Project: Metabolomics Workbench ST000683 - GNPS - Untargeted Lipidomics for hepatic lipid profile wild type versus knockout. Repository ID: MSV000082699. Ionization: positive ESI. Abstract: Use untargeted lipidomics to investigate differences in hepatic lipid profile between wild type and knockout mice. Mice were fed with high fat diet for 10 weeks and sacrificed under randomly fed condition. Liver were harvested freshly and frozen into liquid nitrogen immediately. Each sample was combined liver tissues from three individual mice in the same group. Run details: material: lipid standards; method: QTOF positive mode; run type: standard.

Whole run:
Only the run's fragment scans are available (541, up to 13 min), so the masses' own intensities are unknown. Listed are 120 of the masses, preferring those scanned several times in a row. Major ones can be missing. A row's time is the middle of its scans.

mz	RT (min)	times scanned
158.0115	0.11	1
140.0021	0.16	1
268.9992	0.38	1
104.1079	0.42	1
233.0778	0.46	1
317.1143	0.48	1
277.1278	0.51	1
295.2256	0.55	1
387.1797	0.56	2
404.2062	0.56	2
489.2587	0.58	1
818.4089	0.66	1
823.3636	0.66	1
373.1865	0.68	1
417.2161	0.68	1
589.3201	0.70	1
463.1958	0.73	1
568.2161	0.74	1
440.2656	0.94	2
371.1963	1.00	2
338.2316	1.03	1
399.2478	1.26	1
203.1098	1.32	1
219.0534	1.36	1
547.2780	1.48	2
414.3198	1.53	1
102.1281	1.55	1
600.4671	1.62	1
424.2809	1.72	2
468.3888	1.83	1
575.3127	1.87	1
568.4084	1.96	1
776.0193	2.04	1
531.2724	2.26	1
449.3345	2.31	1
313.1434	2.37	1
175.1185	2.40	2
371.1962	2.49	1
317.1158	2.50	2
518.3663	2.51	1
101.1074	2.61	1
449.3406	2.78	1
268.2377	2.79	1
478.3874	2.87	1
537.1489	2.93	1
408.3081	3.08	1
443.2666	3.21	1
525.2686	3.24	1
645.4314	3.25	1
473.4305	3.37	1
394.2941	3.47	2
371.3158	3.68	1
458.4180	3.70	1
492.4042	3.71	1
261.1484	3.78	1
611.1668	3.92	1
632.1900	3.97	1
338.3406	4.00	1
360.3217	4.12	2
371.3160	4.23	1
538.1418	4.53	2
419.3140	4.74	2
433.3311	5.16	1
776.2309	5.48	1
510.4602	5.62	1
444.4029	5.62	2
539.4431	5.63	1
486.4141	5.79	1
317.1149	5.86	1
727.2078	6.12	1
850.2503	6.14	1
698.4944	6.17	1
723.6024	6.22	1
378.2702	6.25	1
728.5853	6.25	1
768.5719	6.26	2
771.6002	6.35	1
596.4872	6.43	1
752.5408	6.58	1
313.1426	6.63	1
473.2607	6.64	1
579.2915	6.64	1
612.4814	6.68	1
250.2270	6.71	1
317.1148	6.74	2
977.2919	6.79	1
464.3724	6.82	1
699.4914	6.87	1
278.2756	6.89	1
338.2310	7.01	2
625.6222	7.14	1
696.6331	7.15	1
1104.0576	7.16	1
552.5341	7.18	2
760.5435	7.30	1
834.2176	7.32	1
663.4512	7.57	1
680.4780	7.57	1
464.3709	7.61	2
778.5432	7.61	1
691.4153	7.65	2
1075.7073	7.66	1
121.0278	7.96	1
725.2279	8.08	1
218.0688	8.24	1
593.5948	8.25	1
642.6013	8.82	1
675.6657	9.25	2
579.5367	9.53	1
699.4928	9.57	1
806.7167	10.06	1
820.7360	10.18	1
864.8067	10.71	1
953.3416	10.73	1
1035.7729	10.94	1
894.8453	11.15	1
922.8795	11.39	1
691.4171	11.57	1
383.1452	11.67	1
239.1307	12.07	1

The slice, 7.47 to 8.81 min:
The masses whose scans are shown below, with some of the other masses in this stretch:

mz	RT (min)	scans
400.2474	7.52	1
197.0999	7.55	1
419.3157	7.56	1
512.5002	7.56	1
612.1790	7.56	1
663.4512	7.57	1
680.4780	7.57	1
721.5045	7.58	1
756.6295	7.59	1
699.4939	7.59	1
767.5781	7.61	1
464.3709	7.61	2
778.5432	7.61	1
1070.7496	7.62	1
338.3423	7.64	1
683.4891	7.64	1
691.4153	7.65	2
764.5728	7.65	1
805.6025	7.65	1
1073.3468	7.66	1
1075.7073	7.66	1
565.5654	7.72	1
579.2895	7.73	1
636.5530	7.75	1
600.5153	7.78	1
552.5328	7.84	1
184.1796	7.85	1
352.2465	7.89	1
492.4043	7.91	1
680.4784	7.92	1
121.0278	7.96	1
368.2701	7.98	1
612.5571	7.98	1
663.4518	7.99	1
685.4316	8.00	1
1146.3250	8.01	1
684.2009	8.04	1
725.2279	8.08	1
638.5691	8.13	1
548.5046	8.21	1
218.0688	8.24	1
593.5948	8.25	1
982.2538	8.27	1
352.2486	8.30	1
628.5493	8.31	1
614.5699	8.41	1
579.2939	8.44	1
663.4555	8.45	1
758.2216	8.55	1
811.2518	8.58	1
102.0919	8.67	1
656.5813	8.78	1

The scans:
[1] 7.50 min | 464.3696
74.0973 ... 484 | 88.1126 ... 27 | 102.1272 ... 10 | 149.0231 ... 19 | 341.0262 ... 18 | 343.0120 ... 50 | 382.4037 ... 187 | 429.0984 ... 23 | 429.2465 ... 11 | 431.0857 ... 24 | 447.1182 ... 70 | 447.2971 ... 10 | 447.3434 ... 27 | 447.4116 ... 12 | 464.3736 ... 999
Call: Ion formula probably C28H50NO4+. Confidence 0.76. Likely class: Steroids and steroid derivatives.
Peaks: 74.0973 C4H12N+; 88.1126 C5H14N+; 447.3434 C28H47O4+ loss of NH3; 464.3736 C28H50NO4+ precursor

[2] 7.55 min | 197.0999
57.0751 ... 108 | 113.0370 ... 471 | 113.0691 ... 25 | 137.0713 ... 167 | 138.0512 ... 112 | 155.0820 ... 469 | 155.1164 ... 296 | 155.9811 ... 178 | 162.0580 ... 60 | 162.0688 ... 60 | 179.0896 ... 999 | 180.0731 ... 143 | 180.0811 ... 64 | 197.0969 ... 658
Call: Neutral losses: NH3 to 180.0731, H2O to 179.0896.

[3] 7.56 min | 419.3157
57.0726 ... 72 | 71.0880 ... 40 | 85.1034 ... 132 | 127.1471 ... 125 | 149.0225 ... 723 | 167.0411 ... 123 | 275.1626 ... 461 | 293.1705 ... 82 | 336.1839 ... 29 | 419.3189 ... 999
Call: Candidate ion formulas, none certain: C26H43O4+ 0.64. Top candidate: [M+H]+ of C26H42O4. If C26H43O4+: fragment formulas: 275.1626 C17H23O3+, 149.0225 C8H5O3+, 127.1471 C9H19+.

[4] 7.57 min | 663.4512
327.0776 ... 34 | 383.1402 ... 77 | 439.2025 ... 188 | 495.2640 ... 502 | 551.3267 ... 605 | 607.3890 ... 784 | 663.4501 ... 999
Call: Neutral formula C42H63O4P ([M+H]+); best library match Tris(2,4-di-tert-butylphenyl)phosphate, SMILES CC(C)(C)c1ccc(OP(=O)(Oc2ccc(C(C)(C)C)cc2C(C)(C)C)Oc2ccc(C(C)(C)C)cc2C(C)(C)C)c(C(C)(C)C)c1. Belongs to Organic acids and derivatives / Organic phosphoric acids and derivatives.
Peaks: 383.1402 C22H24O4P+; 439.2025 C26H32O4P+; 495.2640 C30H40O4P+; 551.3267 C34H48O4P+; 607.3890 C38H56O4P+ loss of C4H8; 663.4501 C42H64O4P+ precursor

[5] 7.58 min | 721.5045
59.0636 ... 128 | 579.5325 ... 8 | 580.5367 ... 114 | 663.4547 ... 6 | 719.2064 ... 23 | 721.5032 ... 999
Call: Ion formula probably C44H70N2O4P+. This ion alone may not settle the call.

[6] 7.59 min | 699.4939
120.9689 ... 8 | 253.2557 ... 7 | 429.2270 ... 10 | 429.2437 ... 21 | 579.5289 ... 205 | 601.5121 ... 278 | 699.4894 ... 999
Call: C37H73NaO8P+; most likely C37H73O8P as [M+Na]+. No structure assigned. Confidence 0.80. Likely class: Glycerophospholipids.
Peaks: 579.5289 C35H72NaO4+; 601.5121 C37H70NaO4+ loss of H3PO4; 699.4894 C37H73NaO8P+ precursor

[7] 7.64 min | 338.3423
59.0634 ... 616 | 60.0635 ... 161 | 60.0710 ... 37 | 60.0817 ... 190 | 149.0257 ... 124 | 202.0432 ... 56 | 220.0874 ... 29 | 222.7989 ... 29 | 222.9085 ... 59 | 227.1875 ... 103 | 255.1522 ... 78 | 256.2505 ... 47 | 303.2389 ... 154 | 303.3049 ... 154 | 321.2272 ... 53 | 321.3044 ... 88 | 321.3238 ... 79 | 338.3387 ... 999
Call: Ion formula probably C22H44NO+. This spectrum alone may not be enough to confirm it.

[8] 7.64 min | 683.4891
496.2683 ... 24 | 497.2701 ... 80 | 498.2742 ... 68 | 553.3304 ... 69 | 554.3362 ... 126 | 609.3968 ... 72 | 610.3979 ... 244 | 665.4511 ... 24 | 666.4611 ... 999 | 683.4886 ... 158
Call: Neutral losses: NH3 to 666.4611. Candidate ion formulas, none certain: C41H68N2O4P+ 0.08.

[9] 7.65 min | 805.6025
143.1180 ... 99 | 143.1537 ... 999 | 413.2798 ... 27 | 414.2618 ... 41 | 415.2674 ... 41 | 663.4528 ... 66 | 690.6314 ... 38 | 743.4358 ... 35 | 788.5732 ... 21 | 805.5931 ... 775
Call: Fragments with one fitting formula: 143.1537 C8H19N2+, 143.1180 C7H15N2O+.

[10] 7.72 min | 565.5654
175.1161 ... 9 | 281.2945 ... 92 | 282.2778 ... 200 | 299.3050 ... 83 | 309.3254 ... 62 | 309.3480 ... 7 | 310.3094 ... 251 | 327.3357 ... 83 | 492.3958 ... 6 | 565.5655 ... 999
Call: [M+H]+ of C36H72N2O2; probably N-[2-(hexadecanoylamino)ethyl]octadecanamide, CCCCCCCCCCCCCCCCCC(=O)NCCNC(=O)CCCCCCCCCCCCCCC or a near isomer. Confidence 0.73. Likely class: Fatty Acyls.
Peaks: 281.2945 C18H37N2+; 282.2778 C18H36NO+; 299.3050 C18H39N2O+; 309.3254 C20H41N2+; 310.3094 C20H40NO+; 327.3357 C20H43N2O+; 565.5655 C36H73N2O2+ precursor

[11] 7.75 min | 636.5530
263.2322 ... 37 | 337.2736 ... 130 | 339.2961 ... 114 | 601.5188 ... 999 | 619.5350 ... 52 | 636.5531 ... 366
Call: C39H74NO5+; most likely C39H70O5 as [M+NH4]+. No structure assigned. Confidence 0.96. Likely class: Glycerolipids.
Peaks: 337.2736 C21H37O3+; 601.5188 C39H69O4+ loss of H2O + NH3; 636.5531 C39H74NO5+ precursor

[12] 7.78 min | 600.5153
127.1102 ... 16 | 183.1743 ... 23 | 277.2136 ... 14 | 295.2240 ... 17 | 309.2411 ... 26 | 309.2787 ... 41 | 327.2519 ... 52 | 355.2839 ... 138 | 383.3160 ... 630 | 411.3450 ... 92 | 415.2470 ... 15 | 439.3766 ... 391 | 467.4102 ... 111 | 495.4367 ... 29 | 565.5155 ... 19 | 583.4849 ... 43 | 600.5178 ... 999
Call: Lipid: TG 32:0 (C35H66O6, [M+NH4]+). Sum composition; the individual chains are not resolved.
Peaks: 309.2411 C19H33O3+; 309.2787 C20H37O2+; 327.2519 C19H35O4+; 355.2839 C21H39O4+; 383.3160 C23H43O4+; 411.3450 C25H47O4+; 439.3766 C27H51O4+; 467.4102 C29H55O4+; 495.4367 C31H59O4+; 600.5178 C35H70NO6+ precursor

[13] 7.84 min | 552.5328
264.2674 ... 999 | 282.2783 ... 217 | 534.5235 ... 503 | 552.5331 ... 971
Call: ceramide; Cer 18:1;O2/17:0; C35H69NO3; [M+H]+. Double-bond positions are not determined.
Peaks: 264.2674 C18H34N+; 282.2783 C18H36NO+; 534.5235 C35H68NO2+ loss of H2O; 552.5331 C35H70NO3+ precursor

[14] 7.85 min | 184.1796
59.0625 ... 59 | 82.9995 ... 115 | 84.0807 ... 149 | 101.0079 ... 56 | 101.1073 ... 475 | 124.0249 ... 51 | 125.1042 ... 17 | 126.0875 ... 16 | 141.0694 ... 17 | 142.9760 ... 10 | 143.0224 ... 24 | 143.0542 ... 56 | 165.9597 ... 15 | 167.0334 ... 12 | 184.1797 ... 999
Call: Ion formula probably C10H22N3+. This spectrum alone may not be enough to confirm it. Confidence 0.58.
Peaks: 84.0807 C5H10N+; 101.1073 C5H13N2+ loss of C5H9N; 184.1797 C10H22N3+ precursor

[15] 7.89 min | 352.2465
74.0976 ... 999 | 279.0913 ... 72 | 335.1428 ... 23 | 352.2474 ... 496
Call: Ion formula probably C20H34NO4+. A better scan would help confirm this.

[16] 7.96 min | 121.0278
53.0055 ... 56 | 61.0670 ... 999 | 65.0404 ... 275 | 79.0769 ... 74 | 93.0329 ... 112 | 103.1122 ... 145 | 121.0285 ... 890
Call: Composition C7H5O2+; not identified further. Some main peaks are unassigned, so the spectrum may be mixed.

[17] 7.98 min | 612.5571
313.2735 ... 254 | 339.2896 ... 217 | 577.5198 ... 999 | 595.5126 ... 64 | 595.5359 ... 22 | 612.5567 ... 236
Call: diacylglycerol; DG 16:0_18:1; C37H70O5; [M+NH4]+. Chain lengths come from the fragments; sn-positions and double-bond positions are open.
Peaks: 313.2735 C19H37O3+; 339.2896 C21H39O3+; 577.5198 C37H69O4+ loss of H2O + NH3; 612.5567 C37H74NO5+ precursor

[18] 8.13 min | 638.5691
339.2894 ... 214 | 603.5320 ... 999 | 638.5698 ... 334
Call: diacylglycerol; DG 18:1_18:1; C39H72O5; [M+NH4]+.
Peaks: 339.2894 C21H39O3+; 603.5320 C39H71O4+ loss of H2O + NH3; 638.5698 C39H76NO5+ precursor

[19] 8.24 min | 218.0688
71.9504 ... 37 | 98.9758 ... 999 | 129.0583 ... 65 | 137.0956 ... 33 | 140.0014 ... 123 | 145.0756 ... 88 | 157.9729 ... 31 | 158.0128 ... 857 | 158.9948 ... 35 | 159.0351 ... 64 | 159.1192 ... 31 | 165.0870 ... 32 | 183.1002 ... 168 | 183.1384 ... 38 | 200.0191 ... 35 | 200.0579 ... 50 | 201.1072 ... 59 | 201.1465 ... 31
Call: Probably not a sample metabolite as such: calcium adduct ion, CaC7H16NO4+. Confidence 0.62.

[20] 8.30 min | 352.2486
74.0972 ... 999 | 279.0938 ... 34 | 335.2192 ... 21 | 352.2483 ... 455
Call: Composition C20H34NO4+; not identified further. Confidence 0.95.
Peaks: 74.0972 C4H12N+; 352.2483 C20H34NO4+ precursor

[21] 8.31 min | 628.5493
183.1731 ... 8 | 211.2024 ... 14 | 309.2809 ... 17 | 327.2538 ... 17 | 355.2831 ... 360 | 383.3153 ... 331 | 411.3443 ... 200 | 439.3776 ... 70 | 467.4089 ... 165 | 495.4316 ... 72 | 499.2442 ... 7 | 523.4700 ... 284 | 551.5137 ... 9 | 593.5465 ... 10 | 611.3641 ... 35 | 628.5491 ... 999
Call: Lipid: TG 34:0 (C37H70O6, [M+NH4]+). Sum composition; the individual chains are not resolved.
Peaks: 327.2538 C19H35O4+; 355.2831 C21H39O4+; 383.3153 C23H43O4+; 411.3443 C25H47O4+; 439.3776 C27H51O4+; 467.4089 C29H55O4+; 523.4700 C33H63O4+; 628.5491 C37H74NO6+ precursor

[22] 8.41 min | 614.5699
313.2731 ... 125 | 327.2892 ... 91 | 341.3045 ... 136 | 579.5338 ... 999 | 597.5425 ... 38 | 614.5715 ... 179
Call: C37H76NO5+; most likely C37H72O5 as [M+NH4]+. No structure assigned. Confidence 0.87. Likely class: Glycerolipids.
Peaks: 313.2731 C19H37O3+; 327.2892 C20H39O3+; 341.3045 C21H41O3+; 579.5338 C37H71O4+ loss of H2O + NH3; 614.5715 C37H76NO5+ precursor

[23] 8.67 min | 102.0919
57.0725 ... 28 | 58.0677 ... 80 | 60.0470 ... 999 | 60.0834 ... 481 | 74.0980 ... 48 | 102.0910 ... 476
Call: Ion formula probably C5H12NO+.

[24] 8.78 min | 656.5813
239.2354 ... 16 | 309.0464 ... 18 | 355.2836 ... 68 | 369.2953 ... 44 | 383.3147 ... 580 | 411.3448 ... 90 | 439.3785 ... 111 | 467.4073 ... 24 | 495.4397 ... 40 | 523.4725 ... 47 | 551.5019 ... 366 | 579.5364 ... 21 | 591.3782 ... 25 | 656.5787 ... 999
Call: C39H78NO6+; most likely C39H74O6 as [M+NH4]+. No structure assigned. Confidence 0.97. Likely class: Glycerolipids.
Peaks: 355.2836 C21H39O4+; 383.3147 C23H43O4+; 411.3448 C25H47O4+; 439.3785 C27H51O4+; 467.4073 C29H55O4+; 495.4397 C31H59O4+; 523.4725 C33H63O4+; 551.5019 C35H67O4+; 656.5787 C39H78NO6+ precursor

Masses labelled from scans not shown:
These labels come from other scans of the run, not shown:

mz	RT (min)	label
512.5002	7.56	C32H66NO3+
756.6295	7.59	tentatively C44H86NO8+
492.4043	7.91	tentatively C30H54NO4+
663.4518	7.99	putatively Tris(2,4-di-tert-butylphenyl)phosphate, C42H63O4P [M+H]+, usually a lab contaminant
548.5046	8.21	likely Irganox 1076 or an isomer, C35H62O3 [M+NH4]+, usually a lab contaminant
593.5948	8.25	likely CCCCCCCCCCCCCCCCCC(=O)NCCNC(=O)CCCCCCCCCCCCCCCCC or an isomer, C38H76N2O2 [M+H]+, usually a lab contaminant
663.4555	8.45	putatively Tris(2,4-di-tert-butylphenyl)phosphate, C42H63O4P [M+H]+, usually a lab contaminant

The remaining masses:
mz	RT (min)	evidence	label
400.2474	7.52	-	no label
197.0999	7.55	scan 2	no label
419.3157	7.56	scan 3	no label
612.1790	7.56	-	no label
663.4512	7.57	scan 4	putatively Tris(2,4-di-tert-butylphenyl)phosphate, C42H63O4P [M+H]+, usually a lab contaminant
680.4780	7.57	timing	probably [M+NH4]+ of the molecule that gives 663.4512 (putatively Tris(2,4-di-tert-butylphenyl)phosphate), usually a lab contaminant
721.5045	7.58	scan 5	tentatively C44H70N2O4P+
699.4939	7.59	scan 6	probably C37H73O8P [M+Na]+
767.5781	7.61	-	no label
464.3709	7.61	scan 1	tentatively C28H50NO4+
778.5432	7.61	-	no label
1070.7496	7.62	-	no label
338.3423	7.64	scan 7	tentatively C22H44NO+
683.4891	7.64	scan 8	no label
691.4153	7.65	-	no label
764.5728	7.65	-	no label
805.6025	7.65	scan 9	no label
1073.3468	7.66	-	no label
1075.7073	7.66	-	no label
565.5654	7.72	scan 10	likely N-[2-(hexadecanoylamino)ethyl]octadecanamide or an isomer, C36H72N2O2 [M+H]+, usually a lab contaminant
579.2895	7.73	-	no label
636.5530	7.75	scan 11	probably C39H70O5 [M+NH4]+
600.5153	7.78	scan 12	TG 32:0, C35H66O6 [M+NH4]+
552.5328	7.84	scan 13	Cer 18:1;O2/17:0, C35H69NO3 [M+H]+
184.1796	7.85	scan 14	tentatively C10H22N3+
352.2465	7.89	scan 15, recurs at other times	tentatively C20H34NO4+ (perhaps background, or a peak's tail)
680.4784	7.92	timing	probably [M+NH4]+ of the molecule that gives 663.4518 (putatively Tris(2,4-di-tert-butylphenyl)phosphate), usually a lab contaminant
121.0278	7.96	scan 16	probably C7H5O2+ (the spectrum may be mixed)
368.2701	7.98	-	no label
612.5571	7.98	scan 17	DG 16:0_18:1, C37H70O5 [M+NH4]+
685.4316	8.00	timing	probably [M+Na]+ of the molecule that gives 663.4518 (putatively Tris(2,4-di-tert-butylphenyl)phosphate), usually a lab contaminant
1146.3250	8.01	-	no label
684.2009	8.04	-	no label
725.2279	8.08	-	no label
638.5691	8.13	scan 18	DG 18:1_18:1, C39H72O5 [M+NH4]+
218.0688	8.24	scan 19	probably a calcium adduct ion
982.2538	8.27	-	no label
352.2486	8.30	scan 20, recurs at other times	C20H34NO4+ (perhaps background, or a peak's tail)
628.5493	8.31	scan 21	TG 34:0, C37H70O6 [M+NH4]+
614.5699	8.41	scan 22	probably C37H72O5 [M+NH4]+
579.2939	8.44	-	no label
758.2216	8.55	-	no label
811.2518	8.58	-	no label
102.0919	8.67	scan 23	tentatively C5H12NO+
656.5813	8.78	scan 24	probably C39H74O6 [M+NH4]+

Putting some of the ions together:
- At 7.57 min, 2 masses probably come from one molecule, putatively Tris(2,4-di-tert-butylphenyl)phosphate (C42H63O4P), usually a lab contaminant: 663.4512 [M+H]+ and 680.4780 [M+NH4]+.
- At 7.99 min, 3 masses probably come from one molecule, putatively Tris(2,4-di-tert-butylphenyl)phosphate (C42H63O4P), usually a lab contaminant: 663.4518 [M+H]+, 685.4316 [M+Na]+ and 680.4784 [M+NH4]+.